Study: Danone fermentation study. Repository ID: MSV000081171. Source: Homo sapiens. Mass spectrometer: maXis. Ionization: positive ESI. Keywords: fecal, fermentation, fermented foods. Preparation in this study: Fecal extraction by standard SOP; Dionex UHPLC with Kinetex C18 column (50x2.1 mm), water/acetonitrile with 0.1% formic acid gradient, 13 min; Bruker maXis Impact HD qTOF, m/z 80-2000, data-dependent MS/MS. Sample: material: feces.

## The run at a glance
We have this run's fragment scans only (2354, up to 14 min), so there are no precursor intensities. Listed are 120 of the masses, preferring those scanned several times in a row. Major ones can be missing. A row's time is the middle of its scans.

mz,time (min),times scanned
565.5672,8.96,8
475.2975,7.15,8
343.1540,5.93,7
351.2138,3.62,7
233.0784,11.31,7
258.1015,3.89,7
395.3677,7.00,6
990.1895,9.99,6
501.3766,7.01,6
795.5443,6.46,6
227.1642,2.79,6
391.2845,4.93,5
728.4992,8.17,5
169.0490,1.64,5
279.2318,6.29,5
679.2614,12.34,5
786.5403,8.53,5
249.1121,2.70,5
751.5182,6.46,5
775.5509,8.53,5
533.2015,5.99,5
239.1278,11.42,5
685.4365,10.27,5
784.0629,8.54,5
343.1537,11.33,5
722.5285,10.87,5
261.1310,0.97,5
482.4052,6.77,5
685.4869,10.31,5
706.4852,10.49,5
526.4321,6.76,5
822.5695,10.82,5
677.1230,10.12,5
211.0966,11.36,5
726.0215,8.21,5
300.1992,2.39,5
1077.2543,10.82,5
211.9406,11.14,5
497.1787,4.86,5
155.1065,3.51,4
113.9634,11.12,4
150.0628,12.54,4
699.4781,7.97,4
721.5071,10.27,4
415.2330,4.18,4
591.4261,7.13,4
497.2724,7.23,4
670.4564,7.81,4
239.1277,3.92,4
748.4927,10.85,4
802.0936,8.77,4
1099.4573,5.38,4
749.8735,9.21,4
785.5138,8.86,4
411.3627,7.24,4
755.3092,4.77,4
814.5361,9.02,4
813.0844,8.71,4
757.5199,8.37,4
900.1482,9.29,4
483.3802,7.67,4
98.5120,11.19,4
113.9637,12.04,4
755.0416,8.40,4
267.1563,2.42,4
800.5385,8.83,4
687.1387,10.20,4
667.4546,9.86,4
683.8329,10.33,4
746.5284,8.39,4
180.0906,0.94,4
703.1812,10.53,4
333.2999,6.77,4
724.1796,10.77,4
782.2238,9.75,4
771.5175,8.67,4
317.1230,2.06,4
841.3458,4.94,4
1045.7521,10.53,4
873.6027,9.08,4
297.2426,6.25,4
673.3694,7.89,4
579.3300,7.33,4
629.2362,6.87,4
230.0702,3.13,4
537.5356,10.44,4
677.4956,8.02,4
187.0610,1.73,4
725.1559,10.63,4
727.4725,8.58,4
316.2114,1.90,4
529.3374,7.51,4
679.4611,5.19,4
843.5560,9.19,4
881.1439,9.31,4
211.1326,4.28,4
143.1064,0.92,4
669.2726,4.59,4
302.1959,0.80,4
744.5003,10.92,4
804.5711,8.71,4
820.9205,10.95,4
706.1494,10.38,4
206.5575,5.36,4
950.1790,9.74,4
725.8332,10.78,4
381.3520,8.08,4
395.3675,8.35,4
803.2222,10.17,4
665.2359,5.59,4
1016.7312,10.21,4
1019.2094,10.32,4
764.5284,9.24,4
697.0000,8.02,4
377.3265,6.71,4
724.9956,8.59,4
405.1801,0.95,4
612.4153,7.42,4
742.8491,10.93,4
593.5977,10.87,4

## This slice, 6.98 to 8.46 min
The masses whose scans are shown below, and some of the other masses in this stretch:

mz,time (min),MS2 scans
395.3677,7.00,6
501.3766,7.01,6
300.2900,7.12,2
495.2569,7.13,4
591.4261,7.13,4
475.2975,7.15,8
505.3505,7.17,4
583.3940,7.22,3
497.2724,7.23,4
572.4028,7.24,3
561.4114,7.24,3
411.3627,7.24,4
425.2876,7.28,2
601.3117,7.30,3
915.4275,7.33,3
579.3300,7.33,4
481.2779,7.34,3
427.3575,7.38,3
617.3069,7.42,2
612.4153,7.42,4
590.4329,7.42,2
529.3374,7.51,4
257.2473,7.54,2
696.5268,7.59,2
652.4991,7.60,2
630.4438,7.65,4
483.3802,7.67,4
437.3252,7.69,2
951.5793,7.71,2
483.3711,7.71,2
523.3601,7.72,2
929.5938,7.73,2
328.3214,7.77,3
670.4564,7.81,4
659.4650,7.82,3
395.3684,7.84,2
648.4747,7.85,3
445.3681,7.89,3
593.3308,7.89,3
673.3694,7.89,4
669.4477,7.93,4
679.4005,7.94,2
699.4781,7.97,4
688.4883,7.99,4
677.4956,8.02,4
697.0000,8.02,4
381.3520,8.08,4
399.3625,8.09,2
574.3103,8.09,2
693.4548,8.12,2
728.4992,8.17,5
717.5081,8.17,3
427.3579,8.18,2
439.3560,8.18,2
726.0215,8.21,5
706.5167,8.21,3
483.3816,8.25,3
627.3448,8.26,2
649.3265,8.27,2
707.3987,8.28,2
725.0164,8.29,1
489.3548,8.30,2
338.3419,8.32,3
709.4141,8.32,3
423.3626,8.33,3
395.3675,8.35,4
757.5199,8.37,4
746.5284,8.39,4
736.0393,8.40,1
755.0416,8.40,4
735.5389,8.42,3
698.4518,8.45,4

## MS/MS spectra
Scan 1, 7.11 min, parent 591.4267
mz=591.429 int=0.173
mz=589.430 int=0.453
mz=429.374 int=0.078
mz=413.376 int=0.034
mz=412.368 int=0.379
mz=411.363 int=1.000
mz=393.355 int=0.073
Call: C35H59O7+; most likely C35H58O7 as [M+H]+. No structure assigned.
Peaks:
  591.429 = C35H59O7+ precursor
  429.374 = C29H49O2+
  411.363 = C29H47O+
Ranked candidates for C35H58O7 [M+H]+:
  CCC(CCC(C)C1CCC2C3C(=O)C=C4CC(OC5OC(CO)C(O)C(O)C5O)CCC4(C)C3CCC12C)C(C)C 0.47
  something else 0.53

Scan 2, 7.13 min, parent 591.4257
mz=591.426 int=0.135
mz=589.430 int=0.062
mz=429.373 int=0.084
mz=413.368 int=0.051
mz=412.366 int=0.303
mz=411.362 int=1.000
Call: C35H59O7+; most likely C35H58O7 as [M+H]+. No structure assigned.
Peaks:
  591.426 = C35H59O7+ precursor
  429.373 = C29H49O2+
  411.362 = C29H47O+
Ranked candidates for C35H58O7 [M+H]+:
  CCC(CCC(C)C1CCC2C3C(=O)C=C4CC(OC5OC(CO)C(O)C(O)C5O)CCC4(C)C3CCC12C)C(C)C 0.47
  something else 0.53

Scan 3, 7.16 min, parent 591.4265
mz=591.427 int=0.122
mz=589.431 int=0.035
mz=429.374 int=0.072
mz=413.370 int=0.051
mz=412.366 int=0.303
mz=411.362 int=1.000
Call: C35H59O7+; most likely C35H58O7 as [M+H]+. No structure assigned.
Peaks:
  591.427 = C35H59O7+ precursor
  429.374 = C29H49O2+
  411.362 = C29H47O+
Ranked candidates for C35H58O7 [M+H]+:
  CCC(CCC(C)C1CCC2C3C(=O)C=C4CC(OC5OC(CO)C(O)C(O)C5O)CCC4(C)C3CCC12C)C(C)C 0.47
  something else 0.53

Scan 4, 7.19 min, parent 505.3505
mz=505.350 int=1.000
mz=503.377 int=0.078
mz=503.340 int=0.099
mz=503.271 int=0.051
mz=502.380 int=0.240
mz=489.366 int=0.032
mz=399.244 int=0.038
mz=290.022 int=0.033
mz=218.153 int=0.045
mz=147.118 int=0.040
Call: Ion formula probably C30H49O6+. A better scan would help confirm this.

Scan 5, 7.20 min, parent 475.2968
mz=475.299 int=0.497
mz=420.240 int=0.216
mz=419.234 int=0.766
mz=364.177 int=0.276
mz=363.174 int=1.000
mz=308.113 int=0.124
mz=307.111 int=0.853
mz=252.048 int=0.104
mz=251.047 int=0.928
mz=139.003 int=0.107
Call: C28H44O4P+; most likely C28H43O4P as [M+H]+. No structure assigned. Class: Organic phosphoric acids and derivatives.
Peaks:
  475.299 = C28H44O4P+ precursor
  419.234 = C24H36O4P+ (C4H8 lost)
  307.111 = C16H20O4P+
  251.047 = C12H12O4P+

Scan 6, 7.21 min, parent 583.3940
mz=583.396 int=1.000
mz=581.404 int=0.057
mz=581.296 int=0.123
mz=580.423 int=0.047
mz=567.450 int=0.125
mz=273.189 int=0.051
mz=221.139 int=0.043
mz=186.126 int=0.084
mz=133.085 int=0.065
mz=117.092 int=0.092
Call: Ion formula probably C34H56NaO6+. This ion alone may not settle the call.

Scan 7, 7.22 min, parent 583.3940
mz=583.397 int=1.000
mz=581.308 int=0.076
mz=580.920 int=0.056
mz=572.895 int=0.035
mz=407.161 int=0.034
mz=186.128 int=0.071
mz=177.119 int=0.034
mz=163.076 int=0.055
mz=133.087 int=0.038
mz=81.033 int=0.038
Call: Ion formula probably C34H56NaO6+. This ion alone may not settle the call.

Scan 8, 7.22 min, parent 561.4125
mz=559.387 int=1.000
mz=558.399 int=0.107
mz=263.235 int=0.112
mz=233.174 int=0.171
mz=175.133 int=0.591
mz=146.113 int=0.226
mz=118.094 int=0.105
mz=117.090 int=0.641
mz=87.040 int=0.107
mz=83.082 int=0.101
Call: Ion formula probably C34H57O6+. A better scan would help confirm this.

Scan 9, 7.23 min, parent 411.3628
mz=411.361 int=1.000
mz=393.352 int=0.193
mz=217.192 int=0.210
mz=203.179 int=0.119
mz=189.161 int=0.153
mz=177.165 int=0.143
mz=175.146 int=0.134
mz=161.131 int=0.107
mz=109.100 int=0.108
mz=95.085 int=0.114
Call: The ion is C29H47O+. A better scan would help confirm this.

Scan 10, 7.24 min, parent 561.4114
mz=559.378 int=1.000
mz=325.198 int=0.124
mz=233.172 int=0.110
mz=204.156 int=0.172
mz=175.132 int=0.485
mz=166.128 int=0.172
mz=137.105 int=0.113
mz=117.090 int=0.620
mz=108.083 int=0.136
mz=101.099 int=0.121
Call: Ion formula probably C34H57O6+. A better scan would help confirm this.

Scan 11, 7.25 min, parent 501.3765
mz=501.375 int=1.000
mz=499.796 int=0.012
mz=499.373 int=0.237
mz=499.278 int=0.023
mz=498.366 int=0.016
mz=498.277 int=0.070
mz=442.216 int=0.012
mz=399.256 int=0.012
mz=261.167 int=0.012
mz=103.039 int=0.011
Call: Ion formula probably C26H54NaO7+. This ion alone may not settle the call.

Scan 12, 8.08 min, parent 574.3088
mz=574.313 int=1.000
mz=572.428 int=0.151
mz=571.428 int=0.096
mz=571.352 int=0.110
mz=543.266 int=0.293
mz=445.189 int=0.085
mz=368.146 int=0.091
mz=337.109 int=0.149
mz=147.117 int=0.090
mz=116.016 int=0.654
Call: Mass differences fit CH5N to 543.266. Small ions: 147.117 C11H15+.

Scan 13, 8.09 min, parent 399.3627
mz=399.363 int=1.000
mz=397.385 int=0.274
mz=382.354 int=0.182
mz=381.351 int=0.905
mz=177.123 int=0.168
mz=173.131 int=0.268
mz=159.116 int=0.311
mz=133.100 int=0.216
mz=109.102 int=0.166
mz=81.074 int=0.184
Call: The ion is C28H47O+. Class: Steroids and steroid derivatives.
Peaks:
  399.363 = C28H47O+ precursor
  381.351 = C28H45+ (H2O lost)
  159.116 = C12H15+
  133.100 = C10H13+
  109.102 = C8H13+
Ranked candidates for C28H46O [M+H]+:
  ergosta-5,7-dien-3betabeta-ol, CC(C)C(C)CCC(C)C1CCC2C3=CC=C4CC(O)CCC4(C)C3CCC21C 0.14
  fecosterol, C=C(CCC(C)C1CCC2C3=C(CCC21C)C1(C)CCC(O)CC1CC3)C(C)C 0.11
  19-methyl-9,10-seco-5,7,10(19)-cholestatrien-3-ol, CC=C1CCC(O)CC1=CC=C1CCCC2(C)C1CCC2C(C)CCCC(C)C 0.07
  something else 0.68

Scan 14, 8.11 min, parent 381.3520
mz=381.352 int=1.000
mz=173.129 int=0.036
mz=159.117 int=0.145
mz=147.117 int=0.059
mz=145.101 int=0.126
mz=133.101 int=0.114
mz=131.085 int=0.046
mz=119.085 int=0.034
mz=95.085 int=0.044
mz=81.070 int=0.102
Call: The ion is C28H45+. Class: Steroids and steroid derivatives.
Peaks:
  381.352 = C28H45+ precursor
  159.117 = C12H15+
  147.117 = C11H15+
  145.101 = C11H13+
  133.101 = C10H13+
  131.085 = C10H11+
  119.085 = C9H11+
  95.085 = C7H11+
  81.070 = C6H9+

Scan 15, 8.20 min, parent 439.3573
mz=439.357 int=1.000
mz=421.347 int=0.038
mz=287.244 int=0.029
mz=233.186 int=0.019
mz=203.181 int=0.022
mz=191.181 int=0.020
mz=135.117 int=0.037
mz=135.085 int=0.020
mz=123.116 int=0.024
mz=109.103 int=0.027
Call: The ion is C30H47O2+.

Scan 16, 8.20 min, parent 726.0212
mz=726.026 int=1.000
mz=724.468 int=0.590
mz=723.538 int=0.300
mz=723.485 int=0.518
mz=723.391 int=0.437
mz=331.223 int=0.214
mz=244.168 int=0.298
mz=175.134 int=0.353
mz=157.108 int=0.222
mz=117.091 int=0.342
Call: Small ions: 157.108 C6H13N4O+.

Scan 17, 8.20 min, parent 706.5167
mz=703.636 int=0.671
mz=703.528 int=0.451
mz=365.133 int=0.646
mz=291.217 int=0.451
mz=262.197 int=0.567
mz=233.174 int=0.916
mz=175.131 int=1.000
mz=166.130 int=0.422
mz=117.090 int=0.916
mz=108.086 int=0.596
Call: No annotation.

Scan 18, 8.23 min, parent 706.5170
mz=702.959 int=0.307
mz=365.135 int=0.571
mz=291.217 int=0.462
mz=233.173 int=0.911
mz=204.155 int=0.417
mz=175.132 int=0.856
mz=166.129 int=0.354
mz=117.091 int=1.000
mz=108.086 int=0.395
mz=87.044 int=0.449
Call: Small ions: 87.044 C4H7O2+.

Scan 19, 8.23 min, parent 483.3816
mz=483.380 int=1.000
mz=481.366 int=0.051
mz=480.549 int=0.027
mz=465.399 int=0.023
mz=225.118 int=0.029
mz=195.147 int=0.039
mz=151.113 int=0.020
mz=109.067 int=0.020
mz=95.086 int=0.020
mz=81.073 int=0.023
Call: Ion formula probably C32H51O3+. A better scan would help confirm this.

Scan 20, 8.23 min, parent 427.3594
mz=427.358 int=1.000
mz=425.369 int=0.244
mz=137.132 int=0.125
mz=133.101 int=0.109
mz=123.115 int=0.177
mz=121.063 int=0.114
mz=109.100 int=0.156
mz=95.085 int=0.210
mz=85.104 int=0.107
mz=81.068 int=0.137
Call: Ion formula probably C29H47O2+. A better scan would help confirm this.

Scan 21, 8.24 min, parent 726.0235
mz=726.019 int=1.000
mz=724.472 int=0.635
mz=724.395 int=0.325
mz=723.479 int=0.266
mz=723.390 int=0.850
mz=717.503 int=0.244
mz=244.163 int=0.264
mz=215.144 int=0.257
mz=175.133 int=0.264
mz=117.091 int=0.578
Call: Small ions: 117.091 C6H13O2+.

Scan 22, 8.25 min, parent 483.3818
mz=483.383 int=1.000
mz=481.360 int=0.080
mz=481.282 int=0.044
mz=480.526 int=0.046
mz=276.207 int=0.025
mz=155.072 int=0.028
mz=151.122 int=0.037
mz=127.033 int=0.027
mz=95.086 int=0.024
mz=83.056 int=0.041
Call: Ion formula probably C32H51O3+. A better scan would help confirm this.

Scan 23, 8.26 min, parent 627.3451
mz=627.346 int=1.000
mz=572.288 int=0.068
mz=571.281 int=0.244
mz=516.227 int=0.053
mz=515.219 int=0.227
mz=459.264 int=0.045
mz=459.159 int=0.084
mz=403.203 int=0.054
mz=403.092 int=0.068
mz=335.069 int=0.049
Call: C36H52O7P+; most likely C36H51O7P as [M+H]+. No structure assigned.
Peaks:
  627.346 = C36H52O7P+ precursor
  572.288 = C32H45O7P+•
  571.281 = C32H44O7P+ (C4H8 lost)
  516.227 = C28H37O7P+•
  515.219 = C28H36O7P+
  459.264 = C27H40O4P+
  403.203 = C23H32O4P+
  403.092 = C20H20O7P+

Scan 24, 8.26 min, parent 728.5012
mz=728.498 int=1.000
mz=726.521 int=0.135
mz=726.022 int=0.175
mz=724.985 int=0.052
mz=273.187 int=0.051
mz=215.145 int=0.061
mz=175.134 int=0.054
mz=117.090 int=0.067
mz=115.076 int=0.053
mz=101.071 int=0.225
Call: Small ions: 115.076 C6H11O2+, 101.071 C4H9N2O+.

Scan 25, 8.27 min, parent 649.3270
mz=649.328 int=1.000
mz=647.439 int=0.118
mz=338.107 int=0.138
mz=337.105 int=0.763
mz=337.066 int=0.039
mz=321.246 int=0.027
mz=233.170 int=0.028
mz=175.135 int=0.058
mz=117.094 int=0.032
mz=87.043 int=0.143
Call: Appears at about the same time as scan 23, and together they fit one molecule, C36H51O7P, as [M+H]+ there and [M+Na]+ here. So this ion is probably C36H51NaO7P+.

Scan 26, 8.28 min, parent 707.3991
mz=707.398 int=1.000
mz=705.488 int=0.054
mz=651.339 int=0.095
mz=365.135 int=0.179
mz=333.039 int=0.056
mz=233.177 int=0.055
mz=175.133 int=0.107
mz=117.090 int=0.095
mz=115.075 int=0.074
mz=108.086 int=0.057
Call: Mass differences fit C4H8 to 651.339.

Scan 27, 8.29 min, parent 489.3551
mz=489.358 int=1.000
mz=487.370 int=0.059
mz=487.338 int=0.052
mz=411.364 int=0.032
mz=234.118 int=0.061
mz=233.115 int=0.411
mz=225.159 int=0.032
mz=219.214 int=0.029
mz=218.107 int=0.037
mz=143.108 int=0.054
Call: Ion formula probably C30H49O5+. A better scan would help confirm this.

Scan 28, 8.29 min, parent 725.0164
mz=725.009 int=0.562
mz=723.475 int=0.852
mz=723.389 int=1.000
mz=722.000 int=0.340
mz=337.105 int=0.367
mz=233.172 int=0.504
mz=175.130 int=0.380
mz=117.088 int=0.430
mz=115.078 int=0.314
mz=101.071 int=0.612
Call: Small ions: 101.071 C4H9N2O+.

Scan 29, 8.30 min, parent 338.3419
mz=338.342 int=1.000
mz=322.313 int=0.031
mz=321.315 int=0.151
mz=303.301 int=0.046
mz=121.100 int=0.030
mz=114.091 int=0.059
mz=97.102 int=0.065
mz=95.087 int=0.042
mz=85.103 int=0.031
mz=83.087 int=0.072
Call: A weak lead: FA 22:1 amide, C22H43NO, [M+H]+.
Peaks:
  338.342 = C22H44NO+ precursor
  321.315 = C22H41O+ (NH3 lost)
  114.091 = C6H12NO+
  97.102 = C7H13+

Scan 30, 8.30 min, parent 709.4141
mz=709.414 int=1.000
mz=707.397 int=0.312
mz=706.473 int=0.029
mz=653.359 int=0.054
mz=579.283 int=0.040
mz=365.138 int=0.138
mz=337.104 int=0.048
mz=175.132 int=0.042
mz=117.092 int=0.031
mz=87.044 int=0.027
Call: Small ions: 117.092 C6H13O2+, 87.044 C4H7O2+.

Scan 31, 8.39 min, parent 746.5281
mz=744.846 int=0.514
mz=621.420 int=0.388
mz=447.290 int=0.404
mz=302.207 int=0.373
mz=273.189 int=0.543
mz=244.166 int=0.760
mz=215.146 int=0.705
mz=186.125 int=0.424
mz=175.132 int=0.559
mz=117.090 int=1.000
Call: Unassigned.

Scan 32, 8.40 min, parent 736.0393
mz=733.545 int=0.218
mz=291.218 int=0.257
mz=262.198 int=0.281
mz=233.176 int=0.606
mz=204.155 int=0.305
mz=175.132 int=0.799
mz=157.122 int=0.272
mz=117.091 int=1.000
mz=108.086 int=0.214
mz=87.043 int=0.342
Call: Small ions: 87.043 C4H7O2+.

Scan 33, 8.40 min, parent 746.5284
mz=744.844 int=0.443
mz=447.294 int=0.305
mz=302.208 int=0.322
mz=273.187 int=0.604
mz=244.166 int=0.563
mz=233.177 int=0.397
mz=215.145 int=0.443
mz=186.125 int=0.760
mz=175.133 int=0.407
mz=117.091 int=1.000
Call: Unknown.

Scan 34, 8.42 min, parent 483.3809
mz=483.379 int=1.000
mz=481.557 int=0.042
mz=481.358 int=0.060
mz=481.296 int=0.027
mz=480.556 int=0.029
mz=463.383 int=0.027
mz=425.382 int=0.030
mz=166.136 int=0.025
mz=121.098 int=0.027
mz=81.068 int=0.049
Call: Unknown.

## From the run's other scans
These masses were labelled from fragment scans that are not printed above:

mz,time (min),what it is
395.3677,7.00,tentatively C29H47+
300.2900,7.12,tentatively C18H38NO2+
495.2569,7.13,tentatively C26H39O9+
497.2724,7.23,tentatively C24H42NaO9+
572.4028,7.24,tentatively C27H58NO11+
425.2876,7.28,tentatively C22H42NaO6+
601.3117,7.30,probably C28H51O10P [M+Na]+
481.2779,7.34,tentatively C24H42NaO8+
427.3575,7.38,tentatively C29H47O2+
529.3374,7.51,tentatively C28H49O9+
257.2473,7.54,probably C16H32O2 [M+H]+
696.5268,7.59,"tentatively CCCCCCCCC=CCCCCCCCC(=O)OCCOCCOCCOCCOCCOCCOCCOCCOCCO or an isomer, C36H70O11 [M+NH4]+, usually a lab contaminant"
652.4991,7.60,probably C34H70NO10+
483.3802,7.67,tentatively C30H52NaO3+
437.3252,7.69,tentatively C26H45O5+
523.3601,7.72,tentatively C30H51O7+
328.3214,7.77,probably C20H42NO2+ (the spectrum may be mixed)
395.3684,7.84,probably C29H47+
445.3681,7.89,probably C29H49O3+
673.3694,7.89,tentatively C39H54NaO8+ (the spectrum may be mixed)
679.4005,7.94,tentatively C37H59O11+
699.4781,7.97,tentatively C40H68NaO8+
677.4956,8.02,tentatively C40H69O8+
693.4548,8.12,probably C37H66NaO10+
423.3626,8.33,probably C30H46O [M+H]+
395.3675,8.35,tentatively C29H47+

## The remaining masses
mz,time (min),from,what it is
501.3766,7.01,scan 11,tentatively C26H54NaO7+
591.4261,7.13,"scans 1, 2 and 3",probably C35H58O7 [M+H]+
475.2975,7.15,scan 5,probably C28H43O4P [M+H]+
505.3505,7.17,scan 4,tentatively C30H49O6+
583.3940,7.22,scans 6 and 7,tentatively C34H56NaO6+
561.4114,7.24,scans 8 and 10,tentatively C34H57O6+
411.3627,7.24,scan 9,probably C29H47O+
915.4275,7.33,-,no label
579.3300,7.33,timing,probably [M+H]+ of the molecule that gives 601.3117 (C28H51O10P)
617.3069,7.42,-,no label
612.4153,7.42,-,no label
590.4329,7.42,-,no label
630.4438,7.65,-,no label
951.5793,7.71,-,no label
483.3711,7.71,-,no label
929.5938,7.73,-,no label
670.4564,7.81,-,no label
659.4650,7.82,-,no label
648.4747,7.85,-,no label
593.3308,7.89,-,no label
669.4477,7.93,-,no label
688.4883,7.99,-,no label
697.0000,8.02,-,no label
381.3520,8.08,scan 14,C28H45+
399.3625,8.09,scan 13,C28H47O+
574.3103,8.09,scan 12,no label
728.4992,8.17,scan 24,no label
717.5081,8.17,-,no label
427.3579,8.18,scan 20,tentatively C29H47O2+
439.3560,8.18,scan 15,probably C30H47O2+
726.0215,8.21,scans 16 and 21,no label
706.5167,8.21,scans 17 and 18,no label
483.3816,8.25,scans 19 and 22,tentatively C32H51O3+
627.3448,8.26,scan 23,probably C36H51O7P [M+H]+
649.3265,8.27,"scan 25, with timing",probably [M+Na]+ of the molecule that gives 627.3448 (C36H51O7P)
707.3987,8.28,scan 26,no label
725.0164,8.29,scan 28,no label
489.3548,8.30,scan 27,tentatively C30H49O5+
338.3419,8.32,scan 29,"tentatively FA 22:1 amide, C22H43NO [M+H]+, usually a lab contaminant"
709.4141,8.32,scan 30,no label
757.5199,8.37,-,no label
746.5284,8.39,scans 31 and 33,no label
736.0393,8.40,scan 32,no label
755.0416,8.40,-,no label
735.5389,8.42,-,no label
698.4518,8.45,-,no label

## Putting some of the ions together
- At 7.30 min, 2 masses probably come from one molecule, C28H51O10P: 601.3117 [M+Na]+ and 579.3300 [M+H]+.
- At 8.26 min, 2 masses probably come from one molecule, C36H51O7P: 627.3448 [M+H]+ and 649.3265 [M+Na]+.